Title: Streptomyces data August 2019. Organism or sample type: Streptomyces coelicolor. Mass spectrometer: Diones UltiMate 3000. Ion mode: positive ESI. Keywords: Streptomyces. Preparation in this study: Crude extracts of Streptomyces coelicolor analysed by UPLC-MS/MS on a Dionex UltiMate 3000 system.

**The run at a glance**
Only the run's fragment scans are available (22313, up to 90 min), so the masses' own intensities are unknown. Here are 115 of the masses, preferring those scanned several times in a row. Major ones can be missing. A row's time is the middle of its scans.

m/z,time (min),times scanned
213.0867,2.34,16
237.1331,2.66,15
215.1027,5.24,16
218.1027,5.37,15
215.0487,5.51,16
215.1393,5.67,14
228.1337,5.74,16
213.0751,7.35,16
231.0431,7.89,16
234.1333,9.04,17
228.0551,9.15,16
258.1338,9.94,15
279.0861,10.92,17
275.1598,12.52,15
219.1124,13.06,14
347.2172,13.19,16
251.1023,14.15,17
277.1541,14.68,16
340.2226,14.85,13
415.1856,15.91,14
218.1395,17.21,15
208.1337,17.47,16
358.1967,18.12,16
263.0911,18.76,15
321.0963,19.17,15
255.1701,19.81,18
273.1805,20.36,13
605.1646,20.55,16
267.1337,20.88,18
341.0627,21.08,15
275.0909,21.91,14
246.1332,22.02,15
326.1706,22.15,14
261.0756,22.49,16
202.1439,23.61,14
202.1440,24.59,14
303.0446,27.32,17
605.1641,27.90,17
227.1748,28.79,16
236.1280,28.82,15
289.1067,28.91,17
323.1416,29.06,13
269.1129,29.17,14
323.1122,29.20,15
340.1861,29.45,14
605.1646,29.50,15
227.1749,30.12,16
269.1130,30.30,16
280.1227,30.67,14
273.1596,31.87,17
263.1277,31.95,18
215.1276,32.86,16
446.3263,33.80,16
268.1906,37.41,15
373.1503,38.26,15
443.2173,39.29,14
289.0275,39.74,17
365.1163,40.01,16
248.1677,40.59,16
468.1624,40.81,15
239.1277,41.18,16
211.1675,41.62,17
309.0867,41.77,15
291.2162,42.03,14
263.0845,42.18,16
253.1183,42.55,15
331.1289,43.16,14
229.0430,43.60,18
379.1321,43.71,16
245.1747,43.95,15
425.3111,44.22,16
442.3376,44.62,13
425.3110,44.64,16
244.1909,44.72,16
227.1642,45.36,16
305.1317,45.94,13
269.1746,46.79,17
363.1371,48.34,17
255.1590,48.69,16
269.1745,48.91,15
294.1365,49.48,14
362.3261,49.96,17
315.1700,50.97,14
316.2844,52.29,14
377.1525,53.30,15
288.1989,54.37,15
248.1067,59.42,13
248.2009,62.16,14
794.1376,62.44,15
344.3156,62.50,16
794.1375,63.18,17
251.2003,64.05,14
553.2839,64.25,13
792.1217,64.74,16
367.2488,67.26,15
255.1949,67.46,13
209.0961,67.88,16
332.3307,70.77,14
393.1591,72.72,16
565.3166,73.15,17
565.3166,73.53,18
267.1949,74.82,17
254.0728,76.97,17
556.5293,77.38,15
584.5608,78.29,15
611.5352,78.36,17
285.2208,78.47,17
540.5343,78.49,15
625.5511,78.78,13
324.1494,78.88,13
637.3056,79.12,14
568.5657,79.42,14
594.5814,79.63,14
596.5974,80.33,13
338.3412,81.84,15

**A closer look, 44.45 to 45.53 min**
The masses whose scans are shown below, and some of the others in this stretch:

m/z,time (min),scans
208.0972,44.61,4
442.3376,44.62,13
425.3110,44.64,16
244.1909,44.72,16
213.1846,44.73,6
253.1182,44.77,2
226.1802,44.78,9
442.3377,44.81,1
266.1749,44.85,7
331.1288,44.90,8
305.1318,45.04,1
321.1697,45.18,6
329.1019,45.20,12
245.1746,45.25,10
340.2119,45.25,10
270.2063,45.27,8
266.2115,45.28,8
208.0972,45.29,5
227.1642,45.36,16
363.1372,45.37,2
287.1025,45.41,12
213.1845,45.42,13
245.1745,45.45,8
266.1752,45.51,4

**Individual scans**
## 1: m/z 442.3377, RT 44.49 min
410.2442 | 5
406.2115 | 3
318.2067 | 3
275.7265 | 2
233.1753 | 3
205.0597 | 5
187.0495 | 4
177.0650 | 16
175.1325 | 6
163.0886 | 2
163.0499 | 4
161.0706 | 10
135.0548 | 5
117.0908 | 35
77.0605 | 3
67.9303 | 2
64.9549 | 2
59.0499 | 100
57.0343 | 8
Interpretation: [M+NH4]+ of C21H44O8, probably PPG (7), CC(O)COC(C)COC(C)COC(C)COC(C)COC(C)COC(C)CO. Likely class: Organooxygen compounds.
Peak formulas, by exact mass:
  175.1325 C9H19O3+
  117.0908 C6H13O2+
  59.0499 C3H7O+
  57.0343 C3H5O+
Structure candidates for C21H44O8 [M+NH4]+, most likely first:
  PPG (7), CC(O)COC(C)COC(C)COC(C)COC(C)COC(C)COC(C)CO 0.87
  other 0.13

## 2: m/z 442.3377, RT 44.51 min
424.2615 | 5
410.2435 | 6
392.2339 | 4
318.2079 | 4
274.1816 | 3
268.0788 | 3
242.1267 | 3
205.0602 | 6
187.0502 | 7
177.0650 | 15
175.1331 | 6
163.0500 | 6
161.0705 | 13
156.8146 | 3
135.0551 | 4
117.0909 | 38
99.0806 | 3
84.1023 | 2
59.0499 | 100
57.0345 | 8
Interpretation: [M+NH4]+ of C21H44O8, probably PPG (7), CC(O)COC(C)COC(C)COC(C)COC(C)COC(C)COC(C)CO. Likely class: Organooxygen compounds.
Peak formulas, by exact mass:
  175.1331 C9H19O3+
  117.0909 C6H13O2+
  59.0499 C3H7O+
Structure candidates for C21H44O8 [M+NH4]+, most likely first:
  PPG (7), CC(O)COC(C)COC(C)COC(C)COC(C)COC(C)COC(C)CO 0.86
  other 0.14

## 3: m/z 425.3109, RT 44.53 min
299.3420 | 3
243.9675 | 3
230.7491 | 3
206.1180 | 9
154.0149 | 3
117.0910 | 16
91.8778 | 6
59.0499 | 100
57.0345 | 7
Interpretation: Comes out with scan 1, and together they fit one molecule, C21H44O8, as [M+NH4]+ there and [M+H]+ here. Tentatively PPG (7), CC(O)COC(C)COC(C)COC(C)COC(C)COC(C)COC(C)CO (C21H44O8, [M+H]+). Another ion of the same compound would help confirm this.
Peak formulas, by exact mass:
  117.0910 C6H13O2+
  59.0499 C3H7O+

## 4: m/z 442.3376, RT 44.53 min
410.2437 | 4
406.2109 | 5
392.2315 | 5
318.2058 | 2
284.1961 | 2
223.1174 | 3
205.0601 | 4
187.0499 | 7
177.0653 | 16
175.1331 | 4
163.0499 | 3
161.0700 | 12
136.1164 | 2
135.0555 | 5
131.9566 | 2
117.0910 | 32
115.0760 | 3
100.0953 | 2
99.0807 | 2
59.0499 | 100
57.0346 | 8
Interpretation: [M+NH4]+ of C21H44O8, probably PPG (7), CC(O)COC(C)COC(C)COC(C)COC(C)COC(C)COC(C)CO. Likely class: Organooxygen compounds.
Peak formulas, by exact mass:
  117.0910 C6H13O2+
  59.0499 C3H7O+
Structure candidates for C21H44O8 [M+NH4]+, most likely first:
  PPG (7), CC(O)COC(C)COC(C)COC(C)COC(C)COC(C)COC(C)CO 0.86
  other 0.14

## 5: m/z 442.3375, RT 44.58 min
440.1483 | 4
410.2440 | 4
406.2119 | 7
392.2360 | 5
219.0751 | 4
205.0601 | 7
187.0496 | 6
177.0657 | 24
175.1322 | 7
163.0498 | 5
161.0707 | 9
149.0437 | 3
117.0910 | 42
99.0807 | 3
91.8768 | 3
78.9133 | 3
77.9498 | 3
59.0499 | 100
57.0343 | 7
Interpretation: [M+NH4]+ of C21H44O8, probably PPG (7), CC(O)COC(C)COC(C)COC(C)COC(C)COC(C)COC(C)CO. Likely class: Organooxygen compounds.
Peak formulas, by exact mass:
  175.1322 C9H19O3+
  117.0910 C6H13O2+
  59.0499 C3H7O+
  57.0343 C3H5O+
Structure candidates for C21H44O8 [M+NH4]+, most likely first:
  PPG (7), CC(O)COC(C)COC(C)COC(C)COC(C)COC(C)COC(C)CO 0.86
  other 0.14

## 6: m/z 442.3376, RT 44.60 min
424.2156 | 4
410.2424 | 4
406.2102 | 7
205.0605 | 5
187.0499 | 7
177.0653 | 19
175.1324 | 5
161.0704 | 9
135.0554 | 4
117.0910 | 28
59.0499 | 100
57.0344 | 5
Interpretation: [M+NH4]+ of C21H44O8, probably PPG (7), CC(O)COC(C)COC(C)COC(C)COC(C)COC(C)COC(C)CO. Likely class: Organooxygen compounds.
Peak formulas, by exact mass:
  175.1324 C9H19O3+
  117.0910 C6H13O2+
  59.0499 C3H7O+
  57.0344 C3H5O+
Structure candidates for C21H44O8 [M+NH4]+, most likely first:
  PPG (7), CC(O)COC(C)COC(C)COC(C)COC(C)COC(C)COC(C)CO 0.87
  other 0.13

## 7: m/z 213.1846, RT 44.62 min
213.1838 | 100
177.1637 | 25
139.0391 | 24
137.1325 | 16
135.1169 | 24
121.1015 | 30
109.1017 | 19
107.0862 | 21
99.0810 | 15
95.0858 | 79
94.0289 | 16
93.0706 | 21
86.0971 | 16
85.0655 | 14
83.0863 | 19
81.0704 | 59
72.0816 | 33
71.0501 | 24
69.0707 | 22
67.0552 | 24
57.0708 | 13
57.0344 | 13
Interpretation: Mass differences fit 2 H2O to 177.1637. Small ions: 137.1325 C10H17+, 109.1017 C8H13+, 99.0810 C6H11O+, 95.0858 C7H11+, 85.0655 C5H9O+, 83.0863 C6H11+, 81.0704 C6H9+, 69.0707 C5H9+, 57.0708 C4H9+.

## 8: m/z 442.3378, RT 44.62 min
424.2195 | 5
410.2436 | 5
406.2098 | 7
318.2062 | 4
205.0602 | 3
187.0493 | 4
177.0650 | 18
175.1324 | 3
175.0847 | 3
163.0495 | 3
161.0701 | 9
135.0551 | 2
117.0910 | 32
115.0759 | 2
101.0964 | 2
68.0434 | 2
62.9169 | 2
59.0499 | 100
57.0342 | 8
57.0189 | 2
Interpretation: [M+NH4]+ of C21H44O8, probably PPG (7), CC(O)COC(C)COC(C)COC(C)COC(C)COC(C)COC(C)CO. Likely class: Organooxygen compounds.
Peak formulas, by exact mass:
  117.0910 C6H13O2+
  59.0499 C3H7O+
  57.0342 C3H5O+
Structure candidates for C21H44O8 [M+NH4]+, most likely first:
  PPG (7), CC(O)COC(C)COC(C)COC(C)COC(C)COC(C)COC(C)CO 0.86
  other 0.14

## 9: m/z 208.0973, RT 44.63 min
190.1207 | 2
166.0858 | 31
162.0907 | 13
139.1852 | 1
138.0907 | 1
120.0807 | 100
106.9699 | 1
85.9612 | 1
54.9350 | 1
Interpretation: Tentatively N-acetylphenylalanine, CC(=O)NC(Cc1ccccc1)C(=O)O (C11H13NO3, [M+H]+). Likely class: Carboxylic acids and derivatives.
Peak formulas, by exact mass:
  166.0858 C9H12NO2+
  162.0907 C10H12NO+
  120.0807 C8H10N+
Structure candidates for C11H13NO3 [M+H]+, most likely first:
  N-acetylphenylalanine, CC(=O)NC(Cc1ccccc1)C(=O)O 0.61
  other 0.39

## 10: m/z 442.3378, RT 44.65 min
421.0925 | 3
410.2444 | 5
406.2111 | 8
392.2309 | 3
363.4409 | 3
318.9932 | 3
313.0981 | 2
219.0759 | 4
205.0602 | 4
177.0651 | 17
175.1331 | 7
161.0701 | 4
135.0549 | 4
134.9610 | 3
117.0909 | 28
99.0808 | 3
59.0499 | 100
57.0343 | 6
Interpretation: [M+NH4]+ of C21H44O8, probably PPG (7), CC(O)COC(C)COC(C)COC(C)COC(C)COC(C)COC(C)CO. Likely class: Organooxygen compounds.
Peak formulas, by exact mass:
  175.1331 C9H19O3+
  117.0909 C6H13O2+
  59.0499 C3H7O+
  57.0343 C3H5O+
Structure candidates for C21H44O8 [M+NH4]+, most likely first:
  PPG (7), CC(O)COC(C)COC(C)COC(C)COC(C)COC(C)COC(C)CO 0.85
  other 0.15

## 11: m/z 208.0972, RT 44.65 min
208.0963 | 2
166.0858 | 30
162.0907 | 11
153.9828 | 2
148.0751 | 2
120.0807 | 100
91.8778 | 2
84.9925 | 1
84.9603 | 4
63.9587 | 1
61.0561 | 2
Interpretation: Tentatively N-acetylphenylalanine, CC(=O)NC(Cc1ccccc1)C(=O)O (C11H13NO3, [M+H]+). Likely class: Carboxylic acids and derivatives.
Peak formulas, by exact mass:
  208.0963 precursor
  166.0858 C9H12NO2+
  162.0907 C10H12NO+
  120.0807 C8H10N+
Structure candidates for C11H13NO3 [M+H]+, most likely first:
  N-acetylphenylalanine, CC(=O)NC(Cc1ccccc1)C(=O)O 0.61
  other 0.39

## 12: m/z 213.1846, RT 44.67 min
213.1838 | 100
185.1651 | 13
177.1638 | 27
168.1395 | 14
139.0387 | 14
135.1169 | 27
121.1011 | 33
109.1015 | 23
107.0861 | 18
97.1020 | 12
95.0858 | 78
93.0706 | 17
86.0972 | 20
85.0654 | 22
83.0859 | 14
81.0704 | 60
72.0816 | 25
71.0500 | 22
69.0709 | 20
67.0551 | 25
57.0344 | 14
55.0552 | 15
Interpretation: Mass differences fit 2 H2O to 177.1638. Small ions: 109.1015 C8H13+, 97.1020 C7H13+, 95.0858 C7H11+, 85.0654 C5H9O+, 83.0859 C6H11+, 81.0704 C6H9+, 71.0500 C4H7O+, 57.0344 C3H5O+.

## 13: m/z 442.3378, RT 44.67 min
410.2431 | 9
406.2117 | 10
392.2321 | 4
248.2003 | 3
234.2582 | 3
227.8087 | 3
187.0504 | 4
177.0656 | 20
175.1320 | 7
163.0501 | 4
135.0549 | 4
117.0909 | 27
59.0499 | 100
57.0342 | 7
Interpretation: [M+NH4]+ of C21H44O8, probably PPG (7), CC(O)COC(C)COC(C)COC(C)COC(C)COC(C)COC(C)CO. Likely class: Organooxygen compounds.
Peak formulas, by exact mass:
  175.1320 C9H19O3+
  117.0909 C6H13O2+
  59.0499 C3H7O+
  57.0342 C3H5O+
Structure candidates for C21H44O8 [M+NH4]+, most likely first:
  PPG (7), CC(O)COC(C)COC(C)COC(C)COC(C)COC(C)COC(C)CO 0.85
  other 0.15

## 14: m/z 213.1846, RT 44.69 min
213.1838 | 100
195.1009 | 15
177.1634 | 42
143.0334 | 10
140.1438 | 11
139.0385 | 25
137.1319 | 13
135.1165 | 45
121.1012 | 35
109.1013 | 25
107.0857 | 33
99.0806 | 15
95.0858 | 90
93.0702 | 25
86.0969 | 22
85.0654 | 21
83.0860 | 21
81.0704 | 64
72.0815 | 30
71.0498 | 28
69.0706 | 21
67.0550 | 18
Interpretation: Mass differences fit 2 H2O to 177.1634. Small ions: 140.1438 C9H18N+, 137.1319 C10H17+, 109.1013 C8H13+, 99.0806 C6H11O+, 95.0858 C7H11+, 85.0654 C5H9O+, 83.0860 C6H11+, 81.0704 C6H9+, 71.0498 C4H7O+, 69.0706 C5H9+, 67.0550 C5H7+.

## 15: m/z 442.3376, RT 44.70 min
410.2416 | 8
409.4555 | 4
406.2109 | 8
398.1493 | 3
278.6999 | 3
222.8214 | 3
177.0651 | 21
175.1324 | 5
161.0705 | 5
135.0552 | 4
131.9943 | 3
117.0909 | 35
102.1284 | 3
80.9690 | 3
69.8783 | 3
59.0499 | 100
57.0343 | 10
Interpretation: [M+NH4]+ of C21H44O8, probably PPG (7), CC(O)COC(C)COC(C)COC(C)COC(C)COC(C)COC(C)CO. Likely class: Organooxygen compounds. A better scan would help confirm this.
Peak formulas, by exact mass:
  175.1324 C9H19O3+
  117.0909 C6H13O2+
  59.0499 C3H7O+
  57.0343 C3H5O+
Structure candidates for C21H44O8 [M+NH4]+, most likely first:
  PPG (7), CC(O)COC(C)COC(C)COC(C)COC(C)COC(C)COC(C)CO 0.81
  other 0.19

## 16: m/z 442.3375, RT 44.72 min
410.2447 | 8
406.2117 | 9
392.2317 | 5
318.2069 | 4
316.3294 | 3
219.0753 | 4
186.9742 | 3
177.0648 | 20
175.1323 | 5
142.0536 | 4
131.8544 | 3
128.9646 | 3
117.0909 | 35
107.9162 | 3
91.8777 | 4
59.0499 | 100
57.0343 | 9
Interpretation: [M+NH4]+ of C21H44O8, probably PPG (7), CC(O)COC(C)COC(C)COC(C)COC(C)COC(C)COC(C)CO. Likely class: Organooxygen compounds. A better scan would help confirm this.
Peak formulas, by exact mass:
  175.1323 C9H19O3+
  117.0909 C6H13O2+
  59.0499 C3H7O+
  57.0343 C3H5O+
Structure candidates for C21H44O8 [M+NH4]+, most likely first:
  PPG (7), CC(O)COC(C)COC(C)COC(C)COC(C)COC(C)COC(C)CO 0.81
  other 0.19

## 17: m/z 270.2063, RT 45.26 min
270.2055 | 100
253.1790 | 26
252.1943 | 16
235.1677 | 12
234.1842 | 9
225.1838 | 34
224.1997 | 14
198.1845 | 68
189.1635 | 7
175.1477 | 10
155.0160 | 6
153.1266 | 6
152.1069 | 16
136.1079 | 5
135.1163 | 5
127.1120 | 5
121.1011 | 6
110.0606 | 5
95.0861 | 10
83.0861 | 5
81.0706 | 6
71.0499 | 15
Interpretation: Ion formula C15H28NO3+; adduct and structure open.
Peak formulas, by exact mass:
  270.2055 precursor
  253.1790 C15H25O3+
  252.1943 C15H26NO2+
  235.1677 C15H23O2+
  234.1842 C15H24NO+
  225.1838 C14H25O2+
  224.1997 C14H26NO+
  198.1845 C12H24NO+
  189.1635 C14H21+
  175.1477 C13H19+
  153.1266 C10H17O+
  152.1069 C9H14NO+
  135.1163 C10H15+
  127.1120 C8H15O+
  121.1011 C9H13+
  110.0606 C6H8NO+
  95.0861 C7H11+
  83.0861 C6H11+
  81.0706 C6H9+
  71.0499 C4H7O+

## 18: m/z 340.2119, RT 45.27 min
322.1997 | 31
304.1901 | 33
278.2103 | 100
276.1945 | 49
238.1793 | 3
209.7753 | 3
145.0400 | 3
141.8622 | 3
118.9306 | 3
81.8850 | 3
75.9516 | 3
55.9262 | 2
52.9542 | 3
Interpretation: Likely formula C18H29NO5 ([M+H]+, ion C18H30NO5+).
Peak formulas, by exact mass:
  322.1997 C18H28NO4+
  304.1901 C18H26NO3+
  278.2103 C17H28NO2+
  276.1945 C17H26NO2+

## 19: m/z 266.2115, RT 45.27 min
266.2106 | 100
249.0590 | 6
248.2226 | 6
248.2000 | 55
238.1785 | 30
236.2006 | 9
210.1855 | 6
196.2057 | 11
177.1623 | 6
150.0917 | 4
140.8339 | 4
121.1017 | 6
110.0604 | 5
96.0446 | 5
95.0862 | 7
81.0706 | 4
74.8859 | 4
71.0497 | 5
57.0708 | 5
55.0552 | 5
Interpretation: Ion formula C16H28NO2+; adduct and structure open.
Peak formulas, by exact mass:
  266.2106 precursor
  248.2000 C16H26NO+
  238.1785 C14H24NO2+
  236.2006 C15H26NO+
  210.1855 C13H24NO+
  196.2057 C13H26N+
  177.1623 C13H21+
  150.0917 C9H12NO+
  121.1017 C9H13+
  110.0604 C6H8NO+
  96.0446 C5H6NO+
  95.0862 C7H11+
  81.0706 C6H9+
  71.0497 C4H7O+
  57.0708 C4H9+

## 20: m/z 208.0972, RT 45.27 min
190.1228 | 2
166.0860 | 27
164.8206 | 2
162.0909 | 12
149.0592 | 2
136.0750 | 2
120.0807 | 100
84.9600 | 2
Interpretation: Neutral formula C11H13NO3 ([M+H]+); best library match N-acetylphenylalanine, SMILES CC(=O)NC(Cc1ccccc1)C(=O)O. Compound class: Organic acids and derivatives > Carboxylic acids and derivatives.
Peak formulas, by exact mass:
  166.0860 C9H12NO2+
  162.0909 C10H12NO+
  149.0592 C9H9O2+
  120.0807 C8H10N+ phenylalanine immonium

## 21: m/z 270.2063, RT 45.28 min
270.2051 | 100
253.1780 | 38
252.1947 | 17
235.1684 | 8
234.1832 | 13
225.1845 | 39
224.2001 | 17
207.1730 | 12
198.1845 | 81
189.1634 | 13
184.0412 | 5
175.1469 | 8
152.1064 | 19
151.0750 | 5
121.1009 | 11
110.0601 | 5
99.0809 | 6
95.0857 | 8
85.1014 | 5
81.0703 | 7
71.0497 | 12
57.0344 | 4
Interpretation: Ion formula C15H28NO3+; adduct and structure open.
Peak formulas, by exact mass:
  270.2051 precursor
  253.1780 C15H25O3+
  252.1947 C15H26NO2+
  235.1684 C15H23O2+
  234.1832 C15H24NO+
  225.1845 C14H25O2+
  224.2001 C14H26NO+
  207.1730 C14H23O+
  198.1845 C12H24NO+
  189.1634 C14H21+
  175.1469 C13H19+
  152.1064 C9H14NO+
  121.1009 C9H13+
  110.0601 C6H8NO+
  99.0809 C6H11O+
  95.0857 C7H11+
  85.1014 C6H13+
  81.0703 C6H9+
  71.0497 C4H7O+
  57.0344 C3H5O+

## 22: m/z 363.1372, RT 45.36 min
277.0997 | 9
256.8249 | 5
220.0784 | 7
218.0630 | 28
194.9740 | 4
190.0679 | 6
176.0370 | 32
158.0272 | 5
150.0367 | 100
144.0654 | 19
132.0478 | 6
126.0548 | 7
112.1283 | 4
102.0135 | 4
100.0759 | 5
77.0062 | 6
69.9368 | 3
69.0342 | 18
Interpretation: Likely formula C18H22N2O4S ([M+H]+, ion C18H23N2O4S+).
Peak formulas, by exact mass:
  277.0997 C14H17N2O2S+
  220.0784 C12H14NOS+
  218.0630 C12H12NOS+
  190.0679 C11H12NS+
  176.0370 C6H10NO3S+
  158.0272 C6H8NO2S+
  150.0367 C8H8NS+
  144.0654 C6H10NO3+
  132.0478 C5H10NOS+
  126.0548 C6H8NO2+
  100.0759 C5H10NO+
  77.0062 C2H5OS+
  69.0342 C4H5O+

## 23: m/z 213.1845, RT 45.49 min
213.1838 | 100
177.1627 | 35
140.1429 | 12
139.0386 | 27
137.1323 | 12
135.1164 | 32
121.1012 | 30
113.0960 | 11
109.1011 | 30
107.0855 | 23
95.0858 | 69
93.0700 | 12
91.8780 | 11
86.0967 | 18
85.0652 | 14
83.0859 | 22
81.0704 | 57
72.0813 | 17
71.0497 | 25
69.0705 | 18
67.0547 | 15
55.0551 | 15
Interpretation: Mass differences fit 2 H2O to 177.1627. Small ions: 140.1429 C9H18N+, 137.1323 C10H17+, 109.1011 C8H13+, 95.0858 C7H11+, 85.0652 C5H9O+, 83.0859 C6H11+, 81.0704 C6H9+, 71.0497 C4H7O+, 69.0705 C5H9+, 67.0547 C5H7+, 55.0551 C4H7+.

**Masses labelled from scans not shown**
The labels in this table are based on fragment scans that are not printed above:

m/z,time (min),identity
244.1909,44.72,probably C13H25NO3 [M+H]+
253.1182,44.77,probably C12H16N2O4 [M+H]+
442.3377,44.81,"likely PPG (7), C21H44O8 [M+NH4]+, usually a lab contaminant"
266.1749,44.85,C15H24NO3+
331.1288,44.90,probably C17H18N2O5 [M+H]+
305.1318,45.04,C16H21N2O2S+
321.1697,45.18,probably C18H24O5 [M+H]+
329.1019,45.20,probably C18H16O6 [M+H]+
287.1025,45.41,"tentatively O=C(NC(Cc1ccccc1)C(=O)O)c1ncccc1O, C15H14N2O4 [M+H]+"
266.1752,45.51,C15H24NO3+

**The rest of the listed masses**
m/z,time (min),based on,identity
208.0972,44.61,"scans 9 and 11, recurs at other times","tentatively N-acetylphenylalanine, C11H13NO3 [M+H]+ (perhaps background, or a peak's tail)"
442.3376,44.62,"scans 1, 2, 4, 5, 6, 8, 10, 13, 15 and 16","likely PPG (7), C21H44O8 [M+NH4]+, usually a lab contaminant"
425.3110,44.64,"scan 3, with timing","probably [M+H]+ of the molecule that gives 442.3376 (likely PPG (7)), usually a lab contaminant"
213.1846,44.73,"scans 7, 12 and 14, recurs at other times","no label (perhaps background, or a peak's tail)"
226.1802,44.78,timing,probably [M+H-H2O]+ of the molecule that gives 244.1909 (C13H25NO3)
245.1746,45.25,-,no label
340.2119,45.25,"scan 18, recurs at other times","probably C18H29NO5 [M+H]+ (perhaps background, or a peak's tail)"
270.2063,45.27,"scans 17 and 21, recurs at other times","C15H28NO3+ (perhaps background, or a peak's tail)"
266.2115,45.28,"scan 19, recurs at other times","C16H28NO2+ (perhaps background, or a peak's tail)"
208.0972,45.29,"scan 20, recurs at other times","putatively N-acetylphenylalanine, C11H13NO3 [M+H]+ (perhaps background, or a peak's tail)"
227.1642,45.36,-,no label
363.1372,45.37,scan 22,probably C18H22N2O4S [M+H]+
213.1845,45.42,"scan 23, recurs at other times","no label (perhaps background, or a peak's tail)"
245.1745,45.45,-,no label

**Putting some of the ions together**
- At 44.62 min, 2 masses probably come from one molecule, likely PPG (7) (C21H44O8), usually a lab contaminant: 442.3376 [M+NH4]+ and 425.3110 [M+H]+.
- At 44.72 min, 2 masses probably come from one molecule, C13H25NO3: 244.1909 [M+H]+ and 226.1802 [M+H-H2O]+.